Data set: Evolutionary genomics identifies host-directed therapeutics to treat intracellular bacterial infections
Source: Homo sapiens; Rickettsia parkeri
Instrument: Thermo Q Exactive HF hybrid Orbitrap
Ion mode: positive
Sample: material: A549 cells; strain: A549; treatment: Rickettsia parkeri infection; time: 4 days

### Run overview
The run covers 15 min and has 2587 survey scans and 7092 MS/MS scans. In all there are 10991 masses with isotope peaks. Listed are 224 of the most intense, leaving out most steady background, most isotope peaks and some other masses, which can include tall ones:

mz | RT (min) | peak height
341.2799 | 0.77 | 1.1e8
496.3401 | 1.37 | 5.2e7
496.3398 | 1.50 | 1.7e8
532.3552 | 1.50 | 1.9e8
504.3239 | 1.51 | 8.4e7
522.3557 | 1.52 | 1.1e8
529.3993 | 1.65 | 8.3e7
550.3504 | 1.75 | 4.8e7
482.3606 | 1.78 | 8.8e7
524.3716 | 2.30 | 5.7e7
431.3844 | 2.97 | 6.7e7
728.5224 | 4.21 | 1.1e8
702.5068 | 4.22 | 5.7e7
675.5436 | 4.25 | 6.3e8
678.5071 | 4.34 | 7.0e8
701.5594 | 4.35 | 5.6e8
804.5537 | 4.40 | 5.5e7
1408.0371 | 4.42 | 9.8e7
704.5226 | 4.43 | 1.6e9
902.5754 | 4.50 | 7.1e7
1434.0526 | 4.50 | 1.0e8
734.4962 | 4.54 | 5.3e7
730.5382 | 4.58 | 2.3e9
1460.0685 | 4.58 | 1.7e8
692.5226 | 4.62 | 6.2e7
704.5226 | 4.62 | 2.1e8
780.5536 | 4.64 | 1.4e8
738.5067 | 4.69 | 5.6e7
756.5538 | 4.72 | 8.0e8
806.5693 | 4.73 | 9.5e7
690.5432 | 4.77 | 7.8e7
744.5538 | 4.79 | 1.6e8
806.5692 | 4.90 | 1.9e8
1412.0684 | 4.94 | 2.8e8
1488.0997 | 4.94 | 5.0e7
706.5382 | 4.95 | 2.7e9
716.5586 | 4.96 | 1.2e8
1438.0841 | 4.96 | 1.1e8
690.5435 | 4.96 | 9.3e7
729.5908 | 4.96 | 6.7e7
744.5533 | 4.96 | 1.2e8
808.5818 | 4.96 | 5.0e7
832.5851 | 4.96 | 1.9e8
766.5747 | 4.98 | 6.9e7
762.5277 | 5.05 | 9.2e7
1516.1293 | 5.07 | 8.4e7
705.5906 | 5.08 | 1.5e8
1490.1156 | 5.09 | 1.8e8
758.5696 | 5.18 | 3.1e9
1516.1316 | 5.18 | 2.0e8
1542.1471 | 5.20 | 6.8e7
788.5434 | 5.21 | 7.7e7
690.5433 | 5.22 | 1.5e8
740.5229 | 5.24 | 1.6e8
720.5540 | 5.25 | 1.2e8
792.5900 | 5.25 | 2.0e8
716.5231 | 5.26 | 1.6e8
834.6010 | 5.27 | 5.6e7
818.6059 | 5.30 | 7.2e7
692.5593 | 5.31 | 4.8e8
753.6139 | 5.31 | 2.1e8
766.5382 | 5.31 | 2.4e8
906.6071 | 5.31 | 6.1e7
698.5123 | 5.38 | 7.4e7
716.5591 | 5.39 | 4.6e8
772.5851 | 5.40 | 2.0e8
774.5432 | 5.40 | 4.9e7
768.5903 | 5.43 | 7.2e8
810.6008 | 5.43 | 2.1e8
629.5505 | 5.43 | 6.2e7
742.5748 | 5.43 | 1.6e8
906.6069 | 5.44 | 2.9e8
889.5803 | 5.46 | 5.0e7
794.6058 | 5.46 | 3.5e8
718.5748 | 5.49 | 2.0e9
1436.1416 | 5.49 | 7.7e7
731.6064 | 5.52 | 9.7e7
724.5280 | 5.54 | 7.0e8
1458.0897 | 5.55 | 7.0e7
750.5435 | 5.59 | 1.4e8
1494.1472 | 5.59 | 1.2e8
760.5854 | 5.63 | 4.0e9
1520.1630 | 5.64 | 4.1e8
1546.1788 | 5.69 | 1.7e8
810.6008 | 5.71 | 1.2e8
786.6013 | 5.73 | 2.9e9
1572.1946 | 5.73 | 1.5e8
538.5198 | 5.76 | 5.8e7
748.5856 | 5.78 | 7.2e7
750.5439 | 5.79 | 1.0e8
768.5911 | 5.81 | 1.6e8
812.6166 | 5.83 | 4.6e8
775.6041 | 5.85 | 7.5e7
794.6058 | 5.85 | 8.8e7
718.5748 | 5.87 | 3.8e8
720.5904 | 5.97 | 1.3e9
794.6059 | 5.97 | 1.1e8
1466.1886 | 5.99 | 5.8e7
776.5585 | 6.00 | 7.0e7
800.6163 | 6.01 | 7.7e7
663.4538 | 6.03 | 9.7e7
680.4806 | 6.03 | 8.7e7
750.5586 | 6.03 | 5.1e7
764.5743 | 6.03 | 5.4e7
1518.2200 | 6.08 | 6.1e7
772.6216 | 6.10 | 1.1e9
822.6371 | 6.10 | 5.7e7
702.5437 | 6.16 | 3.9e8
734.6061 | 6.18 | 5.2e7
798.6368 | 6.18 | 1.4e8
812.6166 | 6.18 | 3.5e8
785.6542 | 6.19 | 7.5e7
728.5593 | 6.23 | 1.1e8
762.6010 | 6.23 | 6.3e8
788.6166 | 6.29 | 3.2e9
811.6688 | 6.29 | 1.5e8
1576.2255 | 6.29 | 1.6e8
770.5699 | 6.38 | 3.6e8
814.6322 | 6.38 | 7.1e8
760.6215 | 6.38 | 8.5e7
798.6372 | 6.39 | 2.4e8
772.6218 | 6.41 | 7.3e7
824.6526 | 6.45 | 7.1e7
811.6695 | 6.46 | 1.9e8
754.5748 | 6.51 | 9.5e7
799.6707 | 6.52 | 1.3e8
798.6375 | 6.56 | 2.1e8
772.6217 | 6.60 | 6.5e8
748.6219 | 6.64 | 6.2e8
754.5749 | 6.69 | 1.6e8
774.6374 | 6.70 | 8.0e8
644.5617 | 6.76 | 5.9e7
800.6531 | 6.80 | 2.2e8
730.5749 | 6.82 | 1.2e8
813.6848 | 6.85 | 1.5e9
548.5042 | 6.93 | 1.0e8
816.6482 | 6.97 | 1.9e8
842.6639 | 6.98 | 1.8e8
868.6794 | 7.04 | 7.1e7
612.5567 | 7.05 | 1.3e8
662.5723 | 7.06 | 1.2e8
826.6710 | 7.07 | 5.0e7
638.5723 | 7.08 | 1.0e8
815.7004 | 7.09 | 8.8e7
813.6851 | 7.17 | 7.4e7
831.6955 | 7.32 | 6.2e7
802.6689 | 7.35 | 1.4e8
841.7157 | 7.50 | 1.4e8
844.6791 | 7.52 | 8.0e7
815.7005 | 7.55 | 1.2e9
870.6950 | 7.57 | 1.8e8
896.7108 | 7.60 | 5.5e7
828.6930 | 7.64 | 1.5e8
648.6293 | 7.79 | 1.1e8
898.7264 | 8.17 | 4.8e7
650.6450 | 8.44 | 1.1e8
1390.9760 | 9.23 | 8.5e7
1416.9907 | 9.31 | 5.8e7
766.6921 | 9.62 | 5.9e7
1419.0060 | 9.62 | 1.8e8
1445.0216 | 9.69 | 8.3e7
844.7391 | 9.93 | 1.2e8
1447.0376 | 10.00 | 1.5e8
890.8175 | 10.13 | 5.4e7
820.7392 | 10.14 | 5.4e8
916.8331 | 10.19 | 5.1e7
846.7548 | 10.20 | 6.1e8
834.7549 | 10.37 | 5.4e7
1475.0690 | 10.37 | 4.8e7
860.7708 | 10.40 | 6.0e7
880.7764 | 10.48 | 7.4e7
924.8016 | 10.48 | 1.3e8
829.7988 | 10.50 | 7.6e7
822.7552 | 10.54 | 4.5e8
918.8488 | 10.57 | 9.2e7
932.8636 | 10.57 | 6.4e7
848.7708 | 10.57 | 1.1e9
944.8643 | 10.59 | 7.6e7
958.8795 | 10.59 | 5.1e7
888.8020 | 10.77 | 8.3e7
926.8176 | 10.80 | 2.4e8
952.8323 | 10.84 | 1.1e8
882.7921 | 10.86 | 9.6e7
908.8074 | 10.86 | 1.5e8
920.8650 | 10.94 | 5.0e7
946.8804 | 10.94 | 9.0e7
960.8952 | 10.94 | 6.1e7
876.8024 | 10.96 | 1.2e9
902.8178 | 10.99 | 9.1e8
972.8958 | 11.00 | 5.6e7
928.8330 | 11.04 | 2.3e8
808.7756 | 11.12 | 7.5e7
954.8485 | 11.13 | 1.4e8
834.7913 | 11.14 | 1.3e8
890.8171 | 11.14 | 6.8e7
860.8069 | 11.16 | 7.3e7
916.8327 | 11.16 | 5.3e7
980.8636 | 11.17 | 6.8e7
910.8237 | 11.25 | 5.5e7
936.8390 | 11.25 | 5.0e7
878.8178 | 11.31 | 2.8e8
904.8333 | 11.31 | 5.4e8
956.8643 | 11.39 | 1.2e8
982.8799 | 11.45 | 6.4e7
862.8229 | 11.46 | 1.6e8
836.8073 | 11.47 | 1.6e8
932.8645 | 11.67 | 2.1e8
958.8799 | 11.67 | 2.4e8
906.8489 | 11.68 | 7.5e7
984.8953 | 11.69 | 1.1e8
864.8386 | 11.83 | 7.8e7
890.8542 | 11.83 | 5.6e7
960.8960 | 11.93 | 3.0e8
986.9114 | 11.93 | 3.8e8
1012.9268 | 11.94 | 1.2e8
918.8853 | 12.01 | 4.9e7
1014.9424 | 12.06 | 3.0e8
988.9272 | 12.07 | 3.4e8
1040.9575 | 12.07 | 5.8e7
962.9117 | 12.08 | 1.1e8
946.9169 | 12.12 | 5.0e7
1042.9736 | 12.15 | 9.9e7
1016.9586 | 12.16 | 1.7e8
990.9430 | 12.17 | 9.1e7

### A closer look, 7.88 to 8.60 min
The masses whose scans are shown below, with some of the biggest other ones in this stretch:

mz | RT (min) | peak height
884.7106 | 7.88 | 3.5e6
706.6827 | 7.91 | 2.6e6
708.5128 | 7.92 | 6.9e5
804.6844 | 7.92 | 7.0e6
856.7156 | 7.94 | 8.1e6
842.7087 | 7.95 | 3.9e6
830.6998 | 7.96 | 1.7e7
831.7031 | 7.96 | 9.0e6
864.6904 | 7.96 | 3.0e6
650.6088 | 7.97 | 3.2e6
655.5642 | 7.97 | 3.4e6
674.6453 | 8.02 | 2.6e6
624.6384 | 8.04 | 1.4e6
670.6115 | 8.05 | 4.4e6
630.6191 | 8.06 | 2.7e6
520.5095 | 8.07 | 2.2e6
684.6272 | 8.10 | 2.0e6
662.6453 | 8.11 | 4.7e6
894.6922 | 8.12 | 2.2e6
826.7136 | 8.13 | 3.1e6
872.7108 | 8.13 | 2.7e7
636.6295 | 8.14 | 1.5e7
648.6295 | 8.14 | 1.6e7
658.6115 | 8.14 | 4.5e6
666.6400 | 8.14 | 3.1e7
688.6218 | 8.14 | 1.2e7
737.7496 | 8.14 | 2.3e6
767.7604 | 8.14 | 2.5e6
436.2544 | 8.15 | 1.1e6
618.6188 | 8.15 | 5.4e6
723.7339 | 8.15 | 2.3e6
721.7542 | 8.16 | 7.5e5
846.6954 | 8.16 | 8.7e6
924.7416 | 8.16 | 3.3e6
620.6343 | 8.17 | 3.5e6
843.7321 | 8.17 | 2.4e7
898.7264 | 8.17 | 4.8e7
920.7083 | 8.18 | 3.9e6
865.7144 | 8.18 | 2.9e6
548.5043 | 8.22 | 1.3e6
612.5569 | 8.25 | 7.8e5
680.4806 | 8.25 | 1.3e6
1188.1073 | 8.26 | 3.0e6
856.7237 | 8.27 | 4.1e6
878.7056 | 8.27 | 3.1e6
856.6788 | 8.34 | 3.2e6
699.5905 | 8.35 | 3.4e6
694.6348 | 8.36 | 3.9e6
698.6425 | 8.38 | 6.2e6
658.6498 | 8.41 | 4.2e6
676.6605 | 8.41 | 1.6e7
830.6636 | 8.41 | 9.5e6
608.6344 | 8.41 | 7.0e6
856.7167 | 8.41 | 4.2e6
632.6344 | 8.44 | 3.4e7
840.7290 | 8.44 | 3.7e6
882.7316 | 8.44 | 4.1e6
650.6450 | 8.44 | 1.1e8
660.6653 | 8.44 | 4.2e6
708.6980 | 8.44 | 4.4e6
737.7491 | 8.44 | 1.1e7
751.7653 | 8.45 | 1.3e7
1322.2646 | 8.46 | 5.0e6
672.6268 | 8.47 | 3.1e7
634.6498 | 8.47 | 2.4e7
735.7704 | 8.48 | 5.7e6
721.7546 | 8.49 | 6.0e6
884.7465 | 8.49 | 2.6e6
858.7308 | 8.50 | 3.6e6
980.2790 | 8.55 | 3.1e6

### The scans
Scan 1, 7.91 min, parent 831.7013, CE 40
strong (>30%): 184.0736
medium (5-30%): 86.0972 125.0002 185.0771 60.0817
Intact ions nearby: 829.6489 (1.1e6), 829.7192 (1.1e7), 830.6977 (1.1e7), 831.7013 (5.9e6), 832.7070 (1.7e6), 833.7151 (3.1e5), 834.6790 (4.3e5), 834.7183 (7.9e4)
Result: Probably PC O-40:1, C48H96NO7P, as [M+H]+. The selected precursor is its M+1 isotope peak. Estimated probability 0.82.

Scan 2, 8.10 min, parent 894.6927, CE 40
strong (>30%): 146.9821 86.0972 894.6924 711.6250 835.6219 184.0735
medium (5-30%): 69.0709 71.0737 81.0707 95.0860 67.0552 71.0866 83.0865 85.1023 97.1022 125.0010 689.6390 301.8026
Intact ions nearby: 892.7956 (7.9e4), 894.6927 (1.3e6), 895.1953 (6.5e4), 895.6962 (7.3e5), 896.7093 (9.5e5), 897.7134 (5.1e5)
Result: Assigned ions: 835.6219 C47H89NaO8P+, 146.9821 C2H5NaO4P+, 86.0972 C5H12N+, 69.0709 C5H9+. Ion C50H98NNaO8P+, likely [M+Na]+ of C50H98NO8P; structure open. Estimated probability 0.79. Class: Glycerophospholipids.

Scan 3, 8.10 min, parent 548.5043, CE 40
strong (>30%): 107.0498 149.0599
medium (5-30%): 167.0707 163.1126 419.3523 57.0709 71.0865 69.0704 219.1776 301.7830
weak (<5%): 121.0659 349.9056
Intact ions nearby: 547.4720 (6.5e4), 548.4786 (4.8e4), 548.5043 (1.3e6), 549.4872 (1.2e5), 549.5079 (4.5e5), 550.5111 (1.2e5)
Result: Assigned product ions: 167.0707 C9H11O3+, 149.0599 C9H9O2+, 107.0498 C7H7O+. [M+NH4]+ of C35H62O3; probably Irganox 1076, CCCCCCCCCCCCCCCCCCOC(=O)CCc1cc(C(C)(C)C)c(O)c(C(C)(C)C)c1 or a near isomer. Estimated probability 0.81. Class: Fatty Acyls.

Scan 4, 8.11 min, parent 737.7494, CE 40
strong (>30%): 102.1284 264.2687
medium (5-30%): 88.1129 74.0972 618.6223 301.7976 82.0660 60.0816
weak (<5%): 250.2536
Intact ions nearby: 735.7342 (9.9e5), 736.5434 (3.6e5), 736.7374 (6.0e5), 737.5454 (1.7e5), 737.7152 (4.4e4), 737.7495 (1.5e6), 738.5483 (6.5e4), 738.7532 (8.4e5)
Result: Small ions: 102.1284 C6H16N+, 88.1129 C5H14N+, 82.0660 C5H8N+, 74.0972 C4H12N+, 60.0816 C3H10N+.

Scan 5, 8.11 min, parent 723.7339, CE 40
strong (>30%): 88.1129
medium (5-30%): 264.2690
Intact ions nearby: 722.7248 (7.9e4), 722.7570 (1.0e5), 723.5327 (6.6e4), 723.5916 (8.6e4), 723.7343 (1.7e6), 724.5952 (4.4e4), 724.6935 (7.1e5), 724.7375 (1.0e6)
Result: Candidate ion formulas, none certain: C46H95N2O3+ 0.86. If right, neutral C46H94N2O3, [M+H]+. Small ions: 88.1129 C5H14N+.

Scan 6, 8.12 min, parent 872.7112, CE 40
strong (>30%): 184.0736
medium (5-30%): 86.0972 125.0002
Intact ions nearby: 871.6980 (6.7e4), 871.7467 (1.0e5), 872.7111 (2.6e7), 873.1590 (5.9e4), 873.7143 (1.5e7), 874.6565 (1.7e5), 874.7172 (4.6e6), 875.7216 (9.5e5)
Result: Appears at about the same time as scan 2, and together they fit one molecule, C50H98NO8P, as [M+Na]+ there and [M+H]+ here. Assigned product ions: 184.0736 C5H15NO4P+, 125.0002 C2H6O4P+, 86.0972 C5H12N+. PC 42:1, C50H98NO8P, [M+H]+; phosphatidylcholine by its class-specific fragments.

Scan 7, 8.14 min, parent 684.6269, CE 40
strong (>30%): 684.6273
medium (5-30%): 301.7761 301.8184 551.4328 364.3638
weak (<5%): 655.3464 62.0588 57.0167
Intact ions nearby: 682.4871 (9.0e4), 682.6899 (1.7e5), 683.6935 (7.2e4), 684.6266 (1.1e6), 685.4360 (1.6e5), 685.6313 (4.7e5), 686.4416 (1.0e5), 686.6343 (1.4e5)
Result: Composition C43H83NNaO3+; not identified further. Another ion of the same compound would help confirm this.

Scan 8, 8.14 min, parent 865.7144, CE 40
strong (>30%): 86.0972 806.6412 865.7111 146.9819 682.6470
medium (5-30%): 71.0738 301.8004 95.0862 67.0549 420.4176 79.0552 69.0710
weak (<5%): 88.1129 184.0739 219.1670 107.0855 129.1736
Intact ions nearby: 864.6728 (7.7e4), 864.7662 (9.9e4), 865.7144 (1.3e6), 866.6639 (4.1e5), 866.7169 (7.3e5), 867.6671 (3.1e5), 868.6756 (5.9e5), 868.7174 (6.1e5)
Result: Small ions: 95.0862 C7H11+, 86.0972 C5H12N+, 79.0552 C6H7+, 67.0549 C5H7+.

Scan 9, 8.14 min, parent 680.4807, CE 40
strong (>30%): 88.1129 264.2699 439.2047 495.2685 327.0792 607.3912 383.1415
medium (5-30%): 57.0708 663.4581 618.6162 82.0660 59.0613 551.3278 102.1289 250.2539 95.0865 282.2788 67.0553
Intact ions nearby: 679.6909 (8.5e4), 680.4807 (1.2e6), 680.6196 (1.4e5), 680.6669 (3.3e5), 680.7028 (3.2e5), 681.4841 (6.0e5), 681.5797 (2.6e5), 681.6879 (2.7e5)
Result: Fragment formulas: 495.2685 C30H40O4P+, 439.2047 C26H32O4P+, 327.0792 C18H16O4P+, 264.2699 C18H34N+. Ion formula probably C42H67NO4P+. Estimated probability 0.55.

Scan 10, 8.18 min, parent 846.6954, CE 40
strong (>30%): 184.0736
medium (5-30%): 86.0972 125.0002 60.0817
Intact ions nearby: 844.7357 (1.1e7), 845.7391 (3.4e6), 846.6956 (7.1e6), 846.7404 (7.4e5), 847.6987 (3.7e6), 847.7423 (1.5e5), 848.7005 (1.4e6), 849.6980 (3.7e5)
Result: Assigned ions: 184.0736 C5H15NO4P+, 125.0002 C2H6O4P+, 86.0972 C5H12N+. Level 3: PC 40:0 | C48H96NO8P | [M+H]+. Only the total of carbons and double bonds is known.

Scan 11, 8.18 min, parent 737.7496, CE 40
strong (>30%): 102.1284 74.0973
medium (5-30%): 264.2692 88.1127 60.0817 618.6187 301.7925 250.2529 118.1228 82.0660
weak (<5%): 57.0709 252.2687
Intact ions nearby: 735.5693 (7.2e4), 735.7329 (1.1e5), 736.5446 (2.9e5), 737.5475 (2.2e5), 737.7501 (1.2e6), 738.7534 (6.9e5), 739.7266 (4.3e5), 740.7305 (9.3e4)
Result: Candidate ion formulas, none certain: C47H97N2O3+ 0.76. If right, neutral C47H96N2O3, [M+H]+. Assuming C47H97N2O3+: assigned ions: 102.1284 C6H16N+, 88.1127 C5H14N+, 74.0973 C4H12N+.

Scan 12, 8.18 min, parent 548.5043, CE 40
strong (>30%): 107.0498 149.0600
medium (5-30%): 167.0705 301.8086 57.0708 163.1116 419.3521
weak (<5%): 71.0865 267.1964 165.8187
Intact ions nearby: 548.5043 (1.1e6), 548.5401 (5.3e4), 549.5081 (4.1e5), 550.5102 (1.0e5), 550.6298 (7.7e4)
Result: Assigned product ions: 167.0705 C9H11O3+, 149.0600 C9H9O2+, 107.0498 C7H7O+. [M+NH4]+ of C35H62O3; probably Irganox 1076, CCCCCCCCCCCCCCCCCCOC(=O)CCc1cc(C(C)(C)C)c(O)c(C(C)(C)C)c1 or a near isomer. Estimated probability 0.78. Class: Fatty Acyls.

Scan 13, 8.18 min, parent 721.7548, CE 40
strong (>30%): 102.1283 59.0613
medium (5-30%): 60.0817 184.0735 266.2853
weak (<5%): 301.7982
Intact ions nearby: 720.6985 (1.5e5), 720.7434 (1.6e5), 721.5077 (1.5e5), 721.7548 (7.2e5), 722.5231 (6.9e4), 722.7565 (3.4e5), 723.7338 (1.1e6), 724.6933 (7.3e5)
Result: Candidate ion formulas, none certain: C47H97N2O2+ 0.89. Assuming C47H97N2O2+: fragments: 102.1283 C6H16N+, 59.0613 C2H7N2+.

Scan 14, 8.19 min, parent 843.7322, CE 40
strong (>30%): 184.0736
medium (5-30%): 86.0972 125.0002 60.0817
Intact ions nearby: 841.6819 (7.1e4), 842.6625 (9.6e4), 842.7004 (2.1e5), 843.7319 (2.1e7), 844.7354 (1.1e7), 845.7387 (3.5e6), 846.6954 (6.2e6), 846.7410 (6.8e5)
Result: Peaks explained: 184.0736 C5H15NO4P+, 125.0002 C2H6O4P+, 86.0972 C5H12N+, 60.0817 C3H10N+. Fragments are those of a sphingomyelin. Mass fits SM 44:1;O2, C49H99N2O6P, as [M+H]+.

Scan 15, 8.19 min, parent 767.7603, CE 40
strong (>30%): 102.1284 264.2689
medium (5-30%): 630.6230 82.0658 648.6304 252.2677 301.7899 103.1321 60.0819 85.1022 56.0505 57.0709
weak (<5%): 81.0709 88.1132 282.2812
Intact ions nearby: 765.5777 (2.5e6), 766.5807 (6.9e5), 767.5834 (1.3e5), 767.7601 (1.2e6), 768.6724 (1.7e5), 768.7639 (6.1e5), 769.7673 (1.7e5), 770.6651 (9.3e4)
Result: Small ions: 102.1284 C6H16N+, 85.1022 C6H13+, 82.0658 C5H8N+.

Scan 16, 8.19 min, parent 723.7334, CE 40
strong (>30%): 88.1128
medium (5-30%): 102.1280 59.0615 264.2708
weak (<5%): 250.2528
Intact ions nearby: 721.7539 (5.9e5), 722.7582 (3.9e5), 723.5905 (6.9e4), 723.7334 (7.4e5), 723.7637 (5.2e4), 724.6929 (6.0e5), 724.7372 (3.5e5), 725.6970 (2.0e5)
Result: Candidate ion formulas, none certain: C46H95N2O3+ 0.88. If right, neutral C46H94N2O3, [M+H]+. Assuming C46H95N2O3+: fragments: 102.1280 C6H16N+, 88.1128 C5H14N+.

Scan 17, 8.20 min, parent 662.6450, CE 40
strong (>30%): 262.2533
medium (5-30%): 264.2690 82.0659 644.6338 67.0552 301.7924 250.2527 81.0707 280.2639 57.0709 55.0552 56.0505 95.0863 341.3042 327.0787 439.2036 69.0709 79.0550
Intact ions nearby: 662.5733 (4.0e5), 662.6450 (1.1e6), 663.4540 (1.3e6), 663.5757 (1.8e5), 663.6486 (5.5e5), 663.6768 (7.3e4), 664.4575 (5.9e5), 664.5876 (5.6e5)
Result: Composition C43H84NO3+; not identified further. A better scan would help confirm this.

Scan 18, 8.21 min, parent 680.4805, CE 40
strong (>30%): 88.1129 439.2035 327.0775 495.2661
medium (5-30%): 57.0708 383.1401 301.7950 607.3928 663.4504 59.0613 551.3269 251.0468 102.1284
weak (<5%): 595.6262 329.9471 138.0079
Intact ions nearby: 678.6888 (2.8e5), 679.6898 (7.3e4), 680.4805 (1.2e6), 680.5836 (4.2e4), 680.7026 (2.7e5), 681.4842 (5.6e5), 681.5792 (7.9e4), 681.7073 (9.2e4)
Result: Composition C42H67NO4P+; not identified further. Another ion of the same compound would help confirm this.

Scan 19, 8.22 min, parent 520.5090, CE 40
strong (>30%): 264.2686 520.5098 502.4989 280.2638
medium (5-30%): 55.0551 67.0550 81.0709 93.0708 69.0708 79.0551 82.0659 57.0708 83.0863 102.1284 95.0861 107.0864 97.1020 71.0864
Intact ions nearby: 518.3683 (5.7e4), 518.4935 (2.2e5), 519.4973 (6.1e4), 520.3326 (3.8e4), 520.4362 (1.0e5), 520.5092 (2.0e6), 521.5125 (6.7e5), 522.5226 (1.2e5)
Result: Composition C34H66NO2+; not identified further. Estimated probability 0.99.

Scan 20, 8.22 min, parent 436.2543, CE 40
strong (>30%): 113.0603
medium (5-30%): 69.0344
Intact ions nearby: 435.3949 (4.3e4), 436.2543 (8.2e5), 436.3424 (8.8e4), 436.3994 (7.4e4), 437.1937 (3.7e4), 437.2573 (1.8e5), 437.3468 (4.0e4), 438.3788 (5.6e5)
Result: Assigned ions: 113.0603 C6H9O2+, 69.0344 C4H5O+. Ion formula probably C20H38NO9+. Estimated probability 0.71.
Chance of each structure for C20H34O9 [M+NH4]+:
  0.22 C=C(C)C(=O)OCCOCCOCCOCCOCCOCCOC(=O)C(=C)C
  0.04 COC1C=COC(C)C1OC1CC(O)C(OC2CC(OC)C(O)C(C)O2)C(C)O1
  0.03 C=C(C)C(=O)OCCOC(=O)CCC(=O)OCCOCCOCCOC(C)(C)C
  0.71 none of these

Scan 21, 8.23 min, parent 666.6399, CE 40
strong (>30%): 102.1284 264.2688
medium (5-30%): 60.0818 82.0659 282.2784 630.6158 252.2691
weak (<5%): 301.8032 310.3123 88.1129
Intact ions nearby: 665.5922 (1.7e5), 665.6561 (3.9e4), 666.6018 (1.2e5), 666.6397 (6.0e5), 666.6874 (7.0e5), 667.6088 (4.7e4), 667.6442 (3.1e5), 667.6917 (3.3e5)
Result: Fragment formulas: 102.1284 C6H16N+, 82.0659 C5H8N+, 60.0818 C3H10N+. Ion C42H84NO4+, likely [M+H]+ of C42H83NO4; structure open. Estimated probability 0.96. Class: Sphingolipids. The spectrum may be mixed.

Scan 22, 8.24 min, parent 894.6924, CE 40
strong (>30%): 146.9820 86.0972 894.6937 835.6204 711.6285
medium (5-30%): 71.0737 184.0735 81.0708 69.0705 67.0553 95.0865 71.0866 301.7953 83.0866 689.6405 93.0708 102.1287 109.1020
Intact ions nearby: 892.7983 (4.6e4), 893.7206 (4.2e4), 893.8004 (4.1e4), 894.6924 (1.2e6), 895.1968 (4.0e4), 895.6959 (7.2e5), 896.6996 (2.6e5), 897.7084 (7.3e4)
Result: Elutes with scan 6, and together they fit one molecule, C50H98NO8P, as [M+H]+ there and [M+Na]+ here. The ion is then C50H98NNaO8P+.

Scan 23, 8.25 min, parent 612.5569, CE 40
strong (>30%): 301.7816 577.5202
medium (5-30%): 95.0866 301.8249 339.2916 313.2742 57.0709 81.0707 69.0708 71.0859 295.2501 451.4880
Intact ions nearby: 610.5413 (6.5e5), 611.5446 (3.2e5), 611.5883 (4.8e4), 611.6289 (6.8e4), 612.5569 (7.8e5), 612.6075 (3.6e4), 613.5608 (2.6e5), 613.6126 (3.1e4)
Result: Assigned product ions: 339.2916 C21H39O3+, 95.0866 C7H11+, 81.0707 C6H9+, 57.0709 C4H9+. Lipid: DG 16:0_18:1 (C37H70O5, [M+NH4]+).

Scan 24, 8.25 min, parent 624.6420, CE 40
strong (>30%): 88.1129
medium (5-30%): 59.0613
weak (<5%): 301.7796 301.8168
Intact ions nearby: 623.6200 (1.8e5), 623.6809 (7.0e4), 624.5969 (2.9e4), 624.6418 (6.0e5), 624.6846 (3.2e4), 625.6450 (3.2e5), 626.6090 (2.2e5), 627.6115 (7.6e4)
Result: Small ions: 88.1129 C5H14N+, 59.0613 C2H7N2+.

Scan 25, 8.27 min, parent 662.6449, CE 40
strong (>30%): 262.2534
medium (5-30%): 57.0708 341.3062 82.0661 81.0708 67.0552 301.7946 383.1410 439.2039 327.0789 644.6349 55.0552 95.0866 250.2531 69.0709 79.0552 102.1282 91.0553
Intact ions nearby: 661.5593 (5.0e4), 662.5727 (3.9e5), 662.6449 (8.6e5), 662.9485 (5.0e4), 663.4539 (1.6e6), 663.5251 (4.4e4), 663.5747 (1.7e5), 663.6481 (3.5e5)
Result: Fragment formulas: 341.3062 C21H41O3+, 57.0708 C4H9+. Composition C43H84NO3+; not identified further.

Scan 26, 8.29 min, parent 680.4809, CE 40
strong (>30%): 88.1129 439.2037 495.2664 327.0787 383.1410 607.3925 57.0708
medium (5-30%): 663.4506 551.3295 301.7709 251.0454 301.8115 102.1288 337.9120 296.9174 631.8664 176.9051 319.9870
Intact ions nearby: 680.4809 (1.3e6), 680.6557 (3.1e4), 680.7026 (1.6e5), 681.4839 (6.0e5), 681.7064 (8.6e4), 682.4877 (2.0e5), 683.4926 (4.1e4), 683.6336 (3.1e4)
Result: Composition C42H67NO4P+; not identified further. Another ion of the same compound would help confirm this.

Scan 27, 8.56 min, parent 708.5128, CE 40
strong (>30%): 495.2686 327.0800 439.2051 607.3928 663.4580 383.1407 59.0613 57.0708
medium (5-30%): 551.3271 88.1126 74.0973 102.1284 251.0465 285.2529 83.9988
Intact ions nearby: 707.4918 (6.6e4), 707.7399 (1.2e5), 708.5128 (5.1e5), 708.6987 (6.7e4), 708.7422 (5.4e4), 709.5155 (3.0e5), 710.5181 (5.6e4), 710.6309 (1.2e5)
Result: Losses from the precursor: C2H7N to 663.4580. Small ions: 102.1284 C6H16N+, 88.1126 C5H14N+, 74.0973 C4H12N+, 59.0613 C2H7N2+, 57.0708 C4H9+.

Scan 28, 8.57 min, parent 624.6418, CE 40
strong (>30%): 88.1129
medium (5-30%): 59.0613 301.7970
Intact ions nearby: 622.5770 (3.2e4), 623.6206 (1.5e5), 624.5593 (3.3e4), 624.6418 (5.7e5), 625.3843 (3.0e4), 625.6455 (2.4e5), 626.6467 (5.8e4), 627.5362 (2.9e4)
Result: Small ions: 88.1129 C5H14N+, 59.0613 C2H7N2+.

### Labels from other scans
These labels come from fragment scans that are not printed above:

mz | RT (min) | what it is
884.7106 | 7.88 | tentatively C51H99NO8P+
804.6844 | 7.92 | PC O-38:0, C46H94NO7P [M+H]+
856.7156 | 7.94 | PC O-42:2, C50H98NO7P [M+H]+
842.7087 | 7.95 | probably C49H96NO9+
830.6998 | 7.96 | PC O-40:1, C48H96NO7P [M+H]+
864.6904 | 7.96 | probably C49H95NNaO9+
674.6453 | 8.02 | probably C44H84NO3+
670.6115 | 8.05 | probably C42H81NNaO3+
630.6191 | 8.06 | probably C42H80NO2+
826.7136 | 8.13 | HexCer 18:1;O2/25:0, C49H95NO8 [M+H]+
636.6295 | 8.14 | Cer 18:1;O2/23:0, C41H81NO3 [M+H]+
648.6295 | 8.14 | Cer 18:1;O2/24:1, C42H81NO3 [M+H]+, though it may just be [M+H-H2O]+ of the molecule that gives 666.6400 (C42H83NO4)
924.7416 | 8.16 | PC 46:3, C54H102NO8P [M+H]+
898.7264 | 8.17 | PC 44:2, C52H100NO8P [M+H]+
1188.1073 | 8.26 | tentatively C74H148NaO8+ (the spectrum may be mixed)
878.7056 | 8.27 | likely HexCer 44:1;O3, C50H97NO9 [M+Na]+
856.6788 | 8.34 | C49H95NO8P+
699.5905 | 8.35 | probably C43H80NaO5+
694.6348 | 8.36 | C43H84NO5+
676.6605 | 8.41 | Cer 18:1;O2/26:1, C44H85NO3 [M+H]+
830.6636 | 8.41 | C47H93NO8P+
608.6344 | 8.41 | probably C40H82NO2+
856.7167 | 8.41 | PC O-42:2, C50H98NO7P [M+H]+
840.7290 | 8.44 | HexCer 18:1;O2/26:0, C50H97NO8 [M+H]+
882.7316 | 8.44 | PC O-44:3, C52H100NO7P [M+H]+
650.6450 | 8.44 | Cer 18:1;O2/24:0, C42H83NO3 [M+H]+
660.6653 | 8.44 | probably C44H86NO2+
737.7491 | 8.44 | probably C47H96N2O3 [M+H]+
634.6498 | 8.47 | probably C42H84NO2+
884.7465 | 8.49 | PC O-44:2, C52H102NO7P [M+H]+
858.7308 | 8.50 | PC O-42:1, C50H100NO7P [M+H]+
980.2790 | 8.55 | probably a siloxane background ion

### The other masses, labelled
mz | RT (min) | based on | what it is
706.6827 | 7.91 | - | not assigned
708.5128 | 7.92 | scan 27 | not assigned
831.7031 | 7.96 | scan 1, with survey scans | probably an isotope peak of 830.6998
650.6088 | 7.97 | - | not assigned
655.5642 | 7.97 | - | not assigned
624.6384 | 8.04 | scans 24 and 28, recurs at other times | not assigned (perhaps background, or a peak's tail)
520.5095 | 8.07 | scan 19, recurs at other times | C34H66NO2+ (perhaps background, or a peak's tail)
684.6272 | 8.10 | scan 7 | probably C43H83NNaO3+
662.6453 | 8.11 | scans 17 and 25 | probably C43H84NO3+
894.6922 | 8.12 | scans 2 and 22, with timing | probably [M+Na]+ of the molecule that gives 872.7108 (PC 42:1)
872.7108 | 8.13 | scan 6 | PC 42:1, C50H98NO8P [M+H]+
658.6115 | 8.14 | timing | probably [M+Na]+ of the molecule that gives 636.6295 (Cer 18:1;O2/23:0)
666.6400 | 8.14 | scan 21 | probably C42H83NO4 [M+H]+ (the spectrum may be mixed)
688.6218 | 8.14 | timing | probably [M+Na]+ of the molecule that gives 666.6400 (C42H83NO4)
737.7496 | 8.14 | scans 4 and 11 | not assigned
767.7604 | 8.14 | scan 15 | not assigned
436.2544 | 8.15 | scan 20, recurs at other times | tentatively C20H38NO9+ (perhaps background, or a peak's tail)
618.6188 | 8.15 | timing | probably [M+H-H2O]+ of the molecule that gives 636.6295 (Cer 18:1;O2/23:0)
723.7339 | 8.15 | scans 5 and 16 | not assigned
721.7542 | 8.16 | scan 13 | not assigned
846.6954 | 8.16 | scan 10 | PC 40:0, C48H96NO8P [M+H]+
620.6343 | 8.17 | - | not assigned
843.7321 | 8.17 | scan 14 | SM 44:1;O2, C49H99N2O6P [M+H]+
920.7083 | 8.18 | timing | probably [M+Na]+ of the molecule that gives 898.7264 (PC 44:2)
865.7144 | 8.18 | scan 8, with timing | probably [M+Na]+ of the molecule that gives 843.7321 (SM 44:1;O2)
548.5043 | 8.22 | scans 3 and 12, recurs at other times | likely Irganox 1076 or an isomer, C35H62O3 [M+NH4]+, usually a lab contaminant (perhaps background, or a peak's tail)
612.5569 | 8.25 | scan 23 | DG 16:0_18:1, C37H70O5 [M+NH4]+
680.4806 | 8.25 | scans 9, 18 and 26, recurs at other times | tentatively C42H67NO4P+ (perhaps background, or a peak's tail)
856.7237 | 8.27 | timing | probably [M+H]+ of the molecule that gives 878.7056 (likely HexCer 44:1;O3)
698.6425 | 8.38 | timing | probably [M+Na]+ of the molecule that gives 676.6605 (Cer 18:1;O2/26:1)
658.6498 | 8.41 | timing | probably [M+H-H2O]+ of the molecule that gives 676.6605 (Cer 18:1;O2/26:1)
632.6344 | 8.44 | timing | probably [M+H-H2O]+ of the molecule that gives 650.6450 (Cer 18:1;O2/24:0)
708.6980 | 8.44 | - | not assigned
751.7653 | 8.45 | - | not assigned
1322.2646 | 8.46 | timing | probably [2M+Na]+ of the molecule that gives 650.6450 (Cer 18:1;O2/24:0)
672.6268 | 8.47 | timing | probably [M+Na]+ of the molecule that gives 650.6450 (Cer 18:1;O2/24:0)
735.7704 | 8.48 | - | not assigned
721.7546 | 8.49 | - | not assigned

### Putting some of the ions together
- At 8.13 min, 2 masses probably come from one molecule, PC 42:1 (C50H98NO8P): 872.7108 [M+H]+ and 894.6922 [M+Na]+.
- At 8.14 min, 3 masses probably come from one molecule, Cer 18:1;O2/23:0 (C41H81NO3): 636.6295 [M+H]+, 658.6115 [M+Na]+ and 618.6188 [M+H-H2O]+.
- At 8.14 min, 2 masses probably come from one molecule, C42H83NO4: 666.6400 [M+H]+ and 688.6218 [M+Na]+.
- At 8.17 min, 2 masses probably come from one molecule, SM 44:1;O2 (C49H99N2O6P): 843.7321 [M+H]+ and 865.7144 [M+Na]+.
- At 8.17 min, 2 masses probably come from one molecule, PC 44:2 (C52H100NO8P): 898.7264 [M+H]+ and 920.7083 [M+Na]+.
- At 8.27 min, 2 masses probably come from one molecule, likely HexCer 44:1;O3 (C50H97NO9): 878.7056 [M+Na]+ and 856.7237 [M+H]+.
- At 8.41 min, 3 masses probably come from one molecule, Cer 18:1;O2/26:1 (C44H85NO3): 676.6605 [M+H]+, 698.6425 [M+Na]+ and 658.6498 [M+H-H2O]+.
- At 8.44 min, 4 masses probably come from one molecule, Cer 18:1;O2/24:0 (C42H83NO3): 650.6450 [M+H]+, 672.6268 [M+Na]+, 632.6344 [M+H-H2O]+ and 1322.2646 [2M+Na]+.